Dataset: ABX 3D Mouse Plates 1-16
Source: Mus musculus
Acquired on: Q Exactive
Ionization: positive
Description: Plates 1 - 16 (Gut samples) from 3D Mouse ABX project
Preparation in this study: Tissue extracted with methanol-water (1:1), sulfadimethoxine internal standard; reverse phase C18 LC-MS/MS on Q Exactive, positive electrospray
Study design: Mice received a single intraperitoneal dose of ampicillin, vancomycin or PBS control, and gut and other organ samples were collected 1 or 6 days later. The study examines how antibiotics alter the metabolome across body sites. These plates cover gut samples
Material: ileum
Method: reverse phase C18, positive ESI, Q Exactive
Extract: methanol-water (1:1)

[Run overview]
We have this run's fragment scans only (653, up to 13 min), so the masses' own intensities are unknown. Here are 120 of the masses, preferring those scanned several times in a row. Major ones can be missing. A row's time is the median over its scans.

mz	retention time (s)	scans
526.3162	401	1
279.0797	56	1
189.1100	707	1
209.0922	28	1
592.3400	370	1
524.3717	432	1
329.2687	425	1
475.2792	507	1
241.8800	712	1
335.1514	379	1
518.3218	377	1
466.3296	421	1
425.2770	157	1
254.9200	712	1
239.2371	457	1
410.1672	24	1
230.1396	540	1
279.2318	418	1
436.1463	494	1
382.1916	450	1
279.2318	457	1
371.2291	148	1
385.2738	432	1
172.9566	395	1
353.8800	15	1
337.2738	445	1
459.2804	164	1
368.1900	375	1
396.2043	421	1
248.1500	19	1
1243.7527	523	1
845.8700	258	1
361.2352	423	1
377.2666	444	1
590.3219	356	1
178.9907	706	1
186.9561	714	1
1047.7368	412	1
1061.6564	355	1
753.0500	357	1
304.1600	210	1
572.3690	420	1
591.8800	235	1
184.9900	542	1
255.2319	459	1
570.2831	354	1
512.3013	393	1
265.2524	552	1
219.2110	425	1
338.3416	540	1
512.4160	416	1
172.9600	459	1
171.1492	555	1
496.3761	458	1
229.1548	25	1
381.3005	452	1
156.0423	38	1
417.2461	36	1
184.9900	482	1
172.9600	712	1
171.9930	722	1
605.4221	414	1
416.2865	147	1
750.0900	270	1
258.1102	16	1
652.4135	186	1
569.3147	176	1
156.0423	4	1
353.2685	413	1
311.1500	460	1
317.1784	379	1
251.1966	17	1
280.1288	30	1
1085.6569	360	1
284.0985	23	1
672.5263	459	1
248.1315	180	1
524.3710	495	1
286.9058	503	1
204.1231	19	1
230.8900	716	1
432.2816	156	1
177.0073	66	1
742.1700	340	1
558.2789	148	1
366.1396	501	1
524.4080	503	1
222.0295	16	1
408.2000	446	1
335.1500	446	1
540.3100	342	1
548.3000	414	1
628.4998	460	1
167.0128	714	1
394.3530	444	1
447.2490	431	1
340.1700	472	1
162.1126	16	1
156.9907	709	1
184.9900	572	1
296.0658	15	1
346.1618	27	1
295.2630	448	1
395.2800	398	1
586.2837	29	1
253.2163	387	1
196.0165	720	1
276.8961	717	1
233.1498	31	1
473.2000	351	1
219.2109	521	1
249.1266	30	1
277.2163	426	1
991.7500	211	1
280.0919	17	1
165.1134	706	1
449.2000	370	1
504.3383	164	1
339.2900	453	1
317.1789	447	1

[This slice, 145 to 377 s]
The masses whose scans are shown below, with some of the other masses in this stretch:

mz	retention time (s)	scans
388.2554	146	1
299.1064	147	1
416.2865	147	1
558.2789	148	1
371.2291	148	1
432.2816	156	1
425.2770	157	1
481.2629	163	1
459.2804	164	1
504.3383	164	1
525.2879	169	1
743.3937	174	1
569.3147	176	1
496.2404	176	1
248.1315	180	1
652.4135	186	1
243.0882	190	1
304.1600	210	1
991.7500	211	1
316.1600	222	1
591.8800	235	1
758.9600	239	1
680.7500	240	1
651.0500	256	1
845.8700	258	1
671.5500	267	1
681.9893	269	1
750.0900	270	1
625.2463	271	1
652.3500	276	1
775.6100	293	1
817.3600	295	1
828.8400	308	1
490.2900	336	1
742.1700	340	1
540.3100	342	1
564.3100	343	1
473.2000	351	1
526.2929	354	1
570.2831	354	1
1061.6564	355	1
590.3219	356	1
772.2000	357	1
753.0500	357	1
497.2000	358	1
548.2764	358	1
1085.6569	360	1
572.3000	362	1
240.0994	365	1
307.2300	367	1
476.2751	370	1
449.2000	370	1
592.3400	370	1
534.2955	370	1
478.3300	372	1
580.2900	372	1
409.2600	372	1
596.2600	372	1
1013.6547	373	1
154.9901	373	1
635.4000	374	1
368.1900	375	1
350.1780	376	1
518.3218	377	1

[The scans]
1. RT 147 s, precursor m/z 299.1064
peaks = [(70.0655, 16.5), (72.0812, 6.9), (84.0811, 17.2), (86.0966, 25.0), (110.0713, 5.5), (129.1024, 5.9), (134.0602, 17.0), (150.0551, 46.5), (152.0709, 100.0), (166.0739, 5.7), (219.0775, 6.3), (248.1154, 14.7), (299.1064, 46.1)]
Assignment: Tentative composition C13H19N2O4S+.
Peak assignments: 70.0655 = C4H8N+; 72.0812 = C4H10N+; 84.0811 = C5H10N+; 86.0966 = C5H12N+; 129.1024 = C6H13N2O+; 134.0602 = C8H8NO+; 150.0551 = C8H8NO2+; 152.0709 = C8H10NO2+; 219.0775 = C11H11N2O3+; 248.1154 = C13H16N2O3+•; 299.1064 = precursor

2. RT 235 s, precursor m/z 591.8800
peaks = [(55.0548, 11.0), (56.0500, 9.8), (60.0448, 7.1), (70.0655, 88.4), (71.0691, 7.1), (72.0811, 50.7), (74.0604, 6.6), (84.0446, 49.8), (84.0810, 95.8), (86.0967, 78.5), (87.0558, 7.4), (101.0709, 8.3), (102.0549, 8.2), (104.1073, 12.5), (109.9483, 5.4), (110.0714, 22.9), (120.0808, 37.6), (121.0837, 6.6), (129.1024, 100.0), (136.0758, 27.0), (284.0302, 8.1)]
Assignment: Low-mass fragments fit 136.0758 C8H10NO+, 129.1024 C6H13N2O+, 120.0808 C8H10N+, 110.0714 C5H8N3+, 104.1073 C5H14NO+, 102.0549 C4H8NO2+, 101.0709 C4H9N2O+, 87.0558 C3H7N2O+, 86.0967 C5H12N+, 84.0810 C5H10N+, 84.0446 C4H6NO+, 74.0604 C3H8NO+, 72.0811 C4H10N+, 70.0655 C4H8N+, 60.0448 C2H6NO+, 56.0500 C3H6N+, 55.0548 C4H7+. Possible markers: 136.0758 (tyrosine immonium), 120.0808 (phenylalanine immonium), 110.0714 (histidine immonium). Formula: undetermined. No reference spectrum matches.

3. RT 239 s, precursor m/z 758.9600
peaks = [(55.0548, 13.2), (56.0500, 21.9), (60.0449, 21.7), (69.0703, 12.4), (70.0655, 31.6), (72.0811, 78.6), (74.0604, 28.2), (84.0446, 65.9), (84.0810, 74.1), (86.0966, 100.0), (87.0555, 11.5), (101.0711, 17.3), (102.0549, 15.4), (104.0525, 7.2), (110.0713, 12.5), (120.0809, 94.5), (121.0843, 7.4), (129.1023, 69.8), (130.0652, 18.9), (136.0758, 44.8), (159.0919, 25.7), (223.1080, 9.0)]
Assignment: Low-mass fragments fit 159.0919 C10H11N2+, 136.0758 C8H10NO+, 130.0652 C9H8N+, 129.1023 C6H13N2O+, 120.0809 C8H10N+, 110.0713 C5H8N3+, 102.0549 C4H8NO2+, 101.0711 C4H9N2O+, 87.0555 C3H7N2O+, 86.0966 C5H12N+, 84.0810 C5H10N+, 84.0446 C4H6NO+, 74.0604 C3H8NO+, 72.0811 C4H10N+, 70.0655 C4H8N+, 69.0703 C5H9+, 60.0449 C2H6NO+, 56.0500 C3H6N+, 55.0548 C4H7+. Possible markers: 159.0919 (tryptophan immonium), 136.0758 (tyrosine immonium), 130.0652 (indole methylene). Formula: undetermined. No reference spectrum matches.

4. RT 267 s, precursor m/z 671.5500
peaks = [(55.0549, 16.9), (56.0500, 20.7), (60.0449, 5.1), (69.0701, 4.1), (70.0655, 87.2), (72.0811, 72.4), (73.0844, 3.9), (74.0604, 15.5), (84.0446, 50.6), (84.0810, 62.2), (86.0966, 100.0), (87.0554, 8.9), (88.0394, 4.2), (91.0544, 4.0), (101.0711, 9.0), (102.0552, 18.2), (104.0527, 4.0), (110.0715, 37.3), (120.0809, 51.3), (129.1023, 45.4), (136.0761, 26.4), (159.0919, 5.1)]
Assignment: Low-mass fragments fit 159.0919 C10H11N2+, 136.0761 C8H10NO+, 129.1023 C6H13N2O+, 120.0809 C8H10N+, 110.0715 C5H8N3+, 102.0552 C4H8NO2+, 101.0711 C4H9N2O+, 87.0554 C3H7N2O+, 86.0966 C5H12N+, 84.0810 C5H10N+, 84.0446 C4H6NO+, 74.0604 C3H8NO+, 72.0811 C4H10N+, 70.0655 C4H8N+, 60.0449 C2H6NO+, 56.0500 C3H6N+, 55.0549 C4H7+. Possible markers: 136.0761 (tyrosine immonium), 120.0809 (phenylalanine immonium), 110.0715 (histidine immonium). Ranked ion formulas (unconfirmed): C45H71N2O2+ 0.11. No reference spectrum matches.

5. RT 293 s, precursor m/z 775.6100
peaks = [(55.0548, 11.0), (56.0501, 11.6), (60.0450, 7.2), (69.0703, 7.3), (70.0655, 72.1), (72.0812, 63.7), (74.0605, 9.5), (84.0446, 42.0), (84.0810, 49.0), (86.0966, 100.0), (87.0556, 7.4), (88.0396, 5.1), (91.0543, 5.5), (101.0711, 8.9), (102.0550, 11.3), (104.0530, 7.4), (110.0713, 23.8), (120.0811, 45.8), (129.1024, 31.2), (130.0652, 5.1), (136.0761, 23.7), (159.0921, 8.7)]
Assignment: Low-mass fragments fit 159.0921 C10H11N2+, 136.0761 C8H10NO+, 130.0652 C9H8N+, 129.1024 C6H13N2O+, 120.0811 C8H10N+, 110.0713 C5H8N3+, 102.0550 C4H8NO2+, 101.0711 C4H9N2O+, 91.0543 C7H7+, 88.0396 C3H6NO2+, 87.0556 C3H7N2O+, 86.0966 C5H12N+, 84.0810 C5H10N+, 84.0446 C4H6NO+, 74.0605 C3H8NO+, 72.0812 C4H10N+, 70.0655 C4H8N+, 69.0703 C5H9+, 60.0450 C2H6NO+, 56.0501 C3H6N+, 55.0548 C4H7+. Possible markers: 136.0761 (tyrosine immonium), 120.0811 (phenylalanine immonium), 110.0713 (histidine immonium). Formula: undetermined. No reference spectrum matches.

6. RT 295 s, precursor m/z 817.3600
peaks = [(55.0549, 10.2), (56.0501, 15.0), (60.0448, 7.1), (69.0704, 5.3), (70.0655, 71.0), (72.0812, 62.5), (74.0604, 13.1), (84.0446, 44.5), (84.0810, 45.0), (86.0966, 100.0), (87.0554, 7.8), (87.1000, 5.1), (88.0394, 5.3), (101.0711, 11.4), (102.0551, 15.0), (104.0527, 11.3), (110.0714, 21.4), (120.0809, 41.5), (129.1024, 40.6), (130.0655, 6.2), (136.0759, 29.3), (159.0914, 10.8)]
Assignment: Low-mass fragments fit 159.0914 C10H11N2+, 136.0759 C8H10NO+, 130.0655 C9H8N+, 129.1024 C6H13N2O+, 120.0809 C8H10N+, 110.0714 C5H8N3+, 102.0551 C4H8NO2+, 101.0711 C4H9N2O+, 88.0394 C3H6NO2+, 87.0554 C3H7N2O+, 86.0966 C5H12N+, 84.0810 C5H10N+, 84.0446 C4H6NO+, 74.0604 C3H8NO+, 72.0812 C4H10N+, 70.0655 C4H8N+, 69.0704 C5H9+, 60.0448 C2H6NO+, 56.0501 C3H6N+, 55.0549 C4H7+. Possible markers: 136.0759 (tyrosine immonium), 120.0809 (phenylalanine immonium), 110.0714 (histidine immonium). Formula: undetermined. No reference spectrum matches.

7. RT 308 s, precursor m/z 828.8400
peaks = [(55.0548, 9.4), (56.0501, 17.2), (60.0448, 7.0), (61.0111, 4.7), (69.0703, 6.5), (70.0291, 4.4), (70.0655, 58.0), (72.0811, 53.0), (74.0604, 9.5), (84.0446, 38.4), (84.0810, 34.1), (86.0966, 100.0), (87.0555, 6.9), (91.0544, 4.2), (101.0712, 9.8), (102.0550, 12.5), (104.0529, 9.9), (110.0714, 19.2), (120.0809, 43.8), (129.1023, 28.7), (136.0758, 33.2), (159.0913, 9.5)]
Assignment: Low-mass fragments fit 159.0913 C10H11N2+, 136.0758 C8H10NO+, 129.1023 C6H13N2O+, 120.0809 C8H10N+, 110.0714 C5H8N3+, 102.0550 C4H8NO2+, 101.0712 C4H9N2O+, 87.0555 C3H7N2O+, 86.0966 C5H12N+, 84.0810 C5H10N+, 84.0446 C4H6NO+, 74.0604 C3H8NO+, 72.0811 C4H10N+, 70.0655 C4H8N+, 69.0703 C5H9+, 60.0448 C2H6NO+, 56.0501 C3H6N+, 55.0548 C4H7+. Possible markers: 136.0758 (tyrosine immonium), 120.0809 (phenylalanine immonium), 110.0714 (histidine immonium). Formula: undetermined. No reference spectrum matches.

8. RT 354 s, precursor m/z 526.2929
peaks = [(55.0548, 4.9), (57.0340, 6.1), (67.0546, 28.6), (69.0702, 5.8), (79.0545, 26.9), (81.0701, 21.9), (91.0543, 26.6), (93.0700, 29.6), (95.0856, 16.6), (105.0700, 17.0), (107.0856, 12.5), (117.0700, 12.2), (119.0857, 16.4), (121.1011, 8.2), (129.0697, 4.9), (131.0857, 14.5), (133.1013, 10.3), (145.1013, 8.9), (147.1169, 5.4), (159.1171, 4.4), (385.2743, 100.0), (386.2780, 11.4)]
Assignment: [M+H]+ of LPE 22:6, C27H44NO7P (rule-based lipid annotation).
Peak assignments: 55.0548 = C4H7+; 57.0340 = C3H5O+; 67.0546 = C5H7+; 69.0702 = C5H9+; 79.0545 = C6H7+; 81.0701 = C6H9+; 91.0543 = C7H7+; 93.0700 = C7H9+; 95.0856 = C7H11+; 105.0700 = C8H9+; 107.0856 = C8H11+; 117.0700 = C9H9+; 119.0857 = C9H11+; 121.1011 = C9H13+; 129.0697 = C10H9+; 131.0857 = C10H11+; 133.1013 = C10H13+; 145.1013 = C11H13+; 147.1169 = C11H15+; 159.1171 = C12H15+; 385.2743 = C25H37O3+

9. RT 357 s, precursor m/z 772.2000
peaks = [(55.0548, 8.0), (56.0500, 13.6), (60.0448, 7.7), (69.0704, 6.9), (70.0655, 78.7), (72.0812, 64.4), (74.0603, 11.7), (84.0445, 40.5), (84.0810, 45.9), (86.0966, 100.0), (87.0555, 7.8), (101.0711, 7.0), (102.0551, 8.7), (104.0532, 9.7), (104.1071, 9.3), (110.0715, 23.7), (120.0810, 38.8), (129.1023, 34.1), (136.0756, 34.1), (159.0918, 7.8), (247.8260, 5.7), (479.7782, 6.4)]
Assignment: Low-mass fragments fit 159.0918 C10H11N2+, 136.0756 C8H10NO+, 129.1023 C6H13N2O+, 120.0810 C8H10N+, 110.0715 C5H8N3+, 104.1071 C5H14NO+, 102.0551 C4H8NO2+, 101.0711 C4H9N2O+, 87.0555 C3H7N2O+, 86.0966 C5H12N+, 84.0810 C5H10N+, 84.0445 C4H6NO+, 74.0603 C3H8NO+, 72.0812 C4H10N+, 70.0655 C4H8N+, 69.0704 C5H9+, 60.0448 C2H6NO+, 56.0500 C3H6N+, 55.0548 C4H7+. Possible markers: 136.0756 (tyrosine immonium), 120.0810 (phenylalanine immonium), 110.0715 (histidine immonium). Formula: undetermined. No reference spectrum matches.

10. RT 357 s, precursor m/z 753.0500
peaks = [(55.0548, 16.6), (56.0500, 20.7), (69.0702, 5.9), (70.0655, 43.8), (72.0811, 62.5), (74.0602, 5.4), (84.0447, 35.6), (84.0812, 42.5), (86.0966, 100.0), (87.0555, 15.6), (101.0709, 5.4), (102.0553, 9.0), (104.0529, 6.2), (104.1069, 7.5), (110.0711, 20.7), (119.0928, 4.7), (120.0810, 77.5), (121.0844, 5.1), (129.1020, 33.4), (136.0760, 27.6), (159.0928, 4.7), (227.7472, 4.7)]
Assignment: Low-mass fragments fit 136.0760 C8H10NO+, 120.0810 C8H10N+, 110.0711 C5H8N3+, 104.1069 C5H14NO+, 102.0553 C4H8NO2+, 101.0709 C4H9N2O+, 87.0555 C3H7N2O+, 86.0966 C5H12N+, 84.0812 C5H10N+, 84.0447 C4H6NO+, 74.0602 C3H8NO+, 72.0811 C4H10N+, 70.0655 C4H8N+, 69.0702 C5H9+, 56.0500 C3H6N+, 55.0548 C4H7+. Possible markers: 136.0760 (tyrosine immonium), 120.0810 (phenylalanine immonium), 110.0711 (histidine immonium). Formula: undetermined. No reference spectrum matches.

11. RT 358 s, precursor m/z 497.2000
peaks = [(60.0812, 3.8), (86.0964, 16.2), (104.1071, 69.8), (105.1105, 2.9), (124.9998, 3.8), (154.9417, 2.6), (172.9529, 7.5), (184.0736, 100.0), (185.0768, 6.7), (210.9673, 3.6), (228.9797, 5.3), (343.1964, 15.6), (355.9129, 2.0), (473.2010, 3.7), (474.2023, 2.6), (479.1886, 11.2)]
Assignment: Mass differences fit H2O to 479.1886. Low-mass fragments fit 104.1071 C5H14NO+, 86.0964 C5H12N+. Possible markers: 104.1071 (choline). Formula: undetermined. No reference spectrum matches.

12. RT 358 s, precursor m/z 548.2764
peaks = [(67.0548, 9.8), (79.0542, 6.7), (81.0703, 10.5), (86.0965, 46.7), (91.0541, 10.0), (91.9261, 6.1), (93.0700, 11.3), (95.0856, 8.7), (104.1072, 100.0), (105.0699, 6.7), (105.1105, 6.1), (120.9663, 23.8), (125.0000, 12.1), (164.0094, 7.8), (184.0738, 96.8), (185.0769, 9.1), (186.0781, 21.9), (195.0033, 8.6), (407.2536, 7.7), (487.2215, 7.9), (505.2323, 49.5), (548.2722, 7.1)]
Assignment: Elutes with scan 8, and together they fit one molecule, C27H44NO7P, as [M+H]+ there and [M+Na]+ here. The ion is then C27H44NNaO7P+.
Peak assignments: 67.0548 = C5H7+; 79.0542 = C6H7+; 81.0703 = C6H9+; 86.0965 = C5H12N+; 91.0541 = C7H7+; 93.0700 = C7H9+; 95.0856 = C7H11+; 104.1072 = C5H14NO+; 105.0699 = C8H9+; 164.0094 = C2H8NNaO4P+; 195.0033 = C3H9NaO6P+; 487.2215 = C25H37NaO6P+ (C2H7NO lost); 505.2323 = C25H39NaO7P+ (C2H5N lost); 548.2722 = precursor

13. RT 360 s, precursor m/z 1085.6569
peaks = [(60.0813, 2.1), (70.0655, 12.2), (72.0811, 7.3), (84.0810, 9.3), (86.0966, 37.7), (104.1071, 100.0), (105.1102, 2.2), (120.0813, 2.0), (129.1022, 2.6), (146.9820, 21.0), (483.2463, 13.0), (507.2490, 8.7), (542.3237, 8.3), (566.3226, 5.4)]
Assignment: Tentative composition C54H100N2NaO14P2+.
Peak assignments: 70.0655 = C4H8N+; 72.0811 = C4H10N+; 84.0810 = C5H10N+; 86.0966 = C5H12N+; 104.1071 = C5H14NO+; 146.9820 = C2H5NaO4P+

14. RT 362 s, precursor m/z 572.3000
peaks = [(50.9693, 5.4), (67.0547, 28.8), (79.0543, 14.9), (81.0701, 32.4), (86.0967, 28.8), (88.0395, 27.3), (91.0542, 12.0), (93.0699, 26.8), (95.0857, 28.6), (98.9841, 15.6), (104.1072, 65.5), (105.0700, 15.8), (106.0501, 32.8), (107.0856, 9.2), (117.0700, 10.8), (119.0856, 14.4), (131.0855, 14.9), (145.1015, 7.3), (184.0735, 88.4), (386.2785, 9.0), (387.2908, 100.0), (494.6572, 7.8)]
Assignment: Tentatively the lipid LPS 22:5 (C28H46NO9P, [M+H]+).
Peak assignments: 67.0547 = C5H7+; 79.0543 = C6H7+; 81.0701 = C6H9+; 86.0967 = C5H12N+; 88.0395 = C3H6NO2+; 91.0542 = C7H7+; 93.0699 = C7H9+; 95.0857 = C7H11+; 98.9841 = H4O4P+; 104.1072 = C5H14NO+; 105.0700 = C8H9+; 106.0501 = C3H8NO3+; 107.0856 = C8H11+; 117.0700 = C9H9+; 119.0856 = C9H11+; 131.0855 = C10H11+; 145.1015 = C11H13+; 184.0735 = C5H15NO4P+; 387.2908 = C25H39O3+

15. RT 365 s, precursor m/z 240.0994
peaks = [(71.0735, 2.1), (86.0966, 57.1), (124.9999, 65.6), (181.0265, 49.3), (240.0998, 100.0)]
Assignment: Tentatively C[N+](C)(C)CCOP(=O)(O)OCCC=O or a related isomer (C8H19NO5P, [M]+). Class: Organic phosphoric acids and derivatives.
Peak assignments: 86.0966 = C5H12N+; 124.9999 = C2H6O4P+; 181.0265 = C5H10O5P+ (C3H9N lost); 240.0998 = precursor

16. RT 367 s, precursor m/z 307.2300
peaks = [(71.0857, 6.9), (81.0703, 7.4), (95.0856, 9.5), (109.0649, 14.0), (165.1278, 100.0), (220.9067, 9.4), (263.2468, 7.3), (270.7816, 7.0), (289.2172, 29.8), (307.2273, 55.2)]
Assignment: Ranked ion formulas (unconfirmed): C16H35O3S+ 0.81. Top candidate: [M+H]+ of C16H34O3S. Under C16H35O3S+: peaks explained: 165.1278 C11H17O+, 109.0649 C7H9O+, 95.0856 C7H11+, 81.0703 C6H9+, 71.0857 C5H11+. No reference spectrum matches.

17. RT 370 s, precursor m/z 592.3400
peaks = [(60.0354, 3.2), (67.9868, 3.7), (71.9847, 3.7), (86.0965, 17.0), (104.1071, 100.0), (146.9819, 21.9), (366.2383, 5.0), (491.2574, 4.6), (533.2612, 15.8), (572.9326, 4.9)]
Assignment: Likely the lipid LPC 22:5 (C30H52NO7P, [M+Na]+).
Peak assignments: 86.0965 = C5H12N+; 104.1071 = C5H14NO+; 146.9819 = C2H5NaO4P+; 491.2574 = C27H40O6P+

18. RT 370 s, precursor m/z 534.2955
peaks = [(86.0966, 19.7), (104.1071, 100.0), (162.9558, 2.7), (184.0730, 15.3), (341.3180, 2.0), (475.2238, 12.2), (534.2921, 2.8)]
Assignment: Likely the lipid LPC 16:0 (C24H50NO7P, [M+K]+).
Peak assignments: 86.0966 = C5H12N+; 104.1071 = C5H14NO+; 475.2238 = C21H41KO7P+ (C3H9N lost); 534.2921 = precursor

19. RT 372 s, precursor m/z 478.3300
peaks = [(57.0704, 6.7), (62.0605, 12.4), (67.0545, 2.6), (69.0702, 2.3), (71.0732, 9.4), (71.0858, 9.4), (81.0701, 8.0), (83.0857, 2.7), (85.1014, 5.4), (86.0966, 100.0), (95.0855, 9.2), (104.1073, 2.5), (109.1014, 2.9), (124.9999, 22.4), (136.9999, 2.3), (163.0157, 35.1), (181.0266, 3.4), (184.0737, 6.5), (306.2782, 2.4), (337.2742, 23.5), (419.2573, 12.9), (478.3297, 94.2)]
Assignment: Likely the lipid LPC 16:0 (C24H50NO7P, [M+H-H2O]+).
Peak assignments: 57.0704 = C4H9+; 62.0605 = C2H8NO+; 71.0858 = C5H11+; 81.0701 = C6H9+; 85.1014 = C6H13+; 86.0966 = C5H12N+; 95.0855 = C7H11+; 124.9999 = C2H6O4P+; 163.0157 = C5H8O4P+; 184.0737 = C5H15NO4P+; 337.2742 = C21H37O3+; 419.2573 = C21H40O6P+ (C3H9N lost); 478.3297 = precursor

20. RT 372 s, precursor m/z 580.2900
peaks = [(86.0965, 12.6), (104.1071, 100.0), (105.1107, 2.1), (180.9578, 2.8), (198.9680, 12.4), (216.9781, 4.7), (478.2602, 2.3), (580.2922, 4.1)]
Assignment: Low-mass fragments fit 104.1071 C5H14NO+, 86.0965 C5H12N+. Possible markers: 104.1071 (choline). Formula: undetermined. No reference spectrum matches.

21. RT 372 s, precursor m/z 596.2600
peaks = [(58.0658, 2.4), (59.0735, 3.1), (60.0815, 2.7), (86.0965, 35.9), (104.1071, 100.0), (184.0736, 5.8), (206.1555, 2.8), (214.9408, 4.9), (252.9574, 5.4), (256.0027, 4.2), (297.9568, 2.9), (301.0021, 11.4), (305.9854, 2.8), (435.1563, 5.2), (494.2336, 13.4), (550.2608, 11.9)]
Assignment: Low-mass fragments fit 104.1071 C5H14NO+, 86.0965 C5H12N+. Possible markers: 104.1071 (choline). Formula: undetermined. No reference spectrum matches.

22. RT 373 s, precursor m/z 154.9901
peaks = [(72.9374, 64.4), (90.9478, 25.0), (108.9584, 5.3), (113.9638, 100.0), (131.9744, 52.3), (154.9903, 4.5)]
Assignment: Likely inorganic or metal-containing ion.

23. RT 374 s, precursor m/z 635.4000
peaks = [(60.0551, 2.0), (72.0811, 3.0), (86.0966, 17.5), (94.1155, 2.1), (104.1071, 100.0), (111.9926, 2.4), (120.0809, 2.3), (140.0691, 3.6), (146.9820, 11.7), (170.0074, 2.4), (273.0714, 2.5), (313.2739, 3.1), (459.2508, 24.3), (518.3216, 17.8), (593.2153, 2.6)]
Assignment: Low-mass fragments fit 104.1071 C5H14NO+, 86.0966 C5H12N+. Possible markers: 104.1071 (choline), 86.0966 (leucine or isoleucine immonium). Formula: undetermined. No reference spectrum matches.

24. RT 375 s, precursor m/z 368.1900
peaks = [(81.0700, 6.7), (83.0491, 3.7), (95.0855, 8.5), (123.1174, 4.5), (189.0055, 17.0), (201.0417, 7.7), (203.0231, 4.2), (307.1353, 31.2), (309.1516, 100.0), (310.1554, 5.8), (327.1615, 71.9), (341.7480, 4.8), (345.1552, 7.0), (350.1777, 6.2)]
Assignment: Low-mass fragments fit 95.0855 C7H11+, 81.0700 C6H9+. Formula: undetermined. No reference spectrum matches.

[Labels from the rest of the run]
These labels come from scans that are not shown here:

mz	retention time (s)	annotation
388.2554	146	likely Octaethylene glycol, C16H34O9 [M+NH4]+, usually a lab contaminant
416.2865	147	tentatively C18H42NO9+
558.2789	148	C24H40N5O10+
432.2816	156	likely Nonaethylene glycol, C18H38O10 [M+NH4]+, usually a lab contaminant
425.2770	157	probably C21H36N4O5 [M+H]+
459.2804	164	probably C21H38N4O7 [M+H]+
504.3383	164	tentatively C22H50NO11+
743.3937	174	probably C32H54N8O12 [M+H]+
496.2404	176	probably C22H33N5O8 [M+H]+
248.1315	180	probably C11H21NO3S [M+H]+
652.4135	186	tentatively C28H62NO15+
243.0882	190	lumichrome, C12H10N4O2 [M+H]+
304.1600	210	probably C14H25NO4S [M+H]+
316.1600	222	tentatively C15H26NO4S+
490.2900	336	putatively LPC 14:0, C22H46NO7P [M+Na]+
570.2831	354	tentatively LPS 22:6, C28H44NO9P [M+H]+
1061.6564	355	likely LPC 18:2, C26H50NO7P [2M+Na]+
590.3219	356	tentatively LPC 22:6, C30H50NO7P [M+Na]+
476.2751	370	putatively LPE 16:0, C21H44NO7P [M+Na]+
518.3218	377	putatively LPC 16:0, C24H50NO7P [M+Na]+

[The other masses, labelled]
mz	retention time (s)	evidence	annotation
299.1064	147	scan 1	tentatively C13H19N2O4S+
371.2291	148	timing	probably [M+H]+ of the molecule that gives 388.2554 (likely Octaethylene glycol), usually a lab contaminant
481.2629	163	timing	probably [M+Na]+ of the molecule that gives 459.2804 (C21H38N4O7)
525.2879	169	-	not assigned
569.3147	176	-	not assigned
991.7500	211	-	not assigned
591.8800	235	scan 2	not assigned
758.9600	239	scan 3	not assigned
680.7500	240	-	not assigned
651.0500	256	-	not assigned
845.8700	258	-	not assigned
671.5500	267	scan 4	not assigned
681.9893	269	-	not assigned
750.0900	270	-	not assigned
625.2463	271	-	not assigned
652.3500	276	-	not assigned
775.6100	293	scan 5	not assigned
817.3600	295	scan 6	not assigned
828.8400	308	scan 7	not assigned
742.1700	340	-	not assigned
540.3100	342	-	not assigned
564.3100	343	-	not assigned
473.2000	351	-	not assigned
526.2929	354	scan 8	LPE 22:6, C27H44NO7P [M+H]+
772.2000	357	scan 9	not assigned
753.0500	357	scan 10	not assigned
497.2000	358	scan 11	not assigned
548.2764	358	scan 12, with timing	probably [M+Na]+ of the molecule that gives 526.2929 (LPE 22:6)
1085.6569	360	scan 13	tentatively C54H100N2NaO14P2+
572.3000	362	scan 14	tentatively LPS 22:5, C28H46NO9P [M+H]+
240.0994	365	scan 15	tentatively C[N+](C)(C)CCOP(=O)(O)OCCC=O or an isomer, C8H19NO5P [M]+
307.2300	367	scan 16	not assigned
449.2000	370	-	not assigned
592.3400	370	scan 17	likely LPC 22:5, C30H52NO7P [M+Na]+
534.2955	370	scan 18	likely LPC 16:0, C24H50NO7P [M+K]+
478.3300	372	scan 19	likely LPC 16:0, C24H50NO7P [M+H-H2O]+
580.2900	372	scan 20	not assigned
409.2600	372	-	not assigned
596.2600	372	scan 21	not assigned
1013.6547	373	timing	probably [2M+Na]+ of the molecule that gives 534.2955 (likely LPC 16:0)
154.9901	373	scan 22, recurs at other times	probably an inorganic or metal-containing ion (perhaps background, or a peak's tail)
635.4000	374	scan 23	not assigned
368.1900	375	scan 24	not assigned
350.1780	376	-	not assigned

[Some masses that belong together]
- At 146 s, 2 masses probably come from one molecule, likely Octaethylene glycol (C16H34O9), usually a lab contaminant: 388.2554 [M+NH4]+ and 371.2291 [M+H]+.
- At 164 s, 2 masses probably come from one molecule, C21H38N4O7: 459.2804 [M+H]+ and 481.2629 [M+Na]+.
- At 354 s, 2 masses probably come from one molecule, LPE 22:6 (C27H44NO7P): 526.2929 [M+H]+ and 548.2764 [M+Na]+.
- At 370 s, 2 masses probably come from one molecule, likely LPC 16:0 (C24H50NO7P): 534.2955 [M+K]+ and 1013.6547 [2M+Na]+.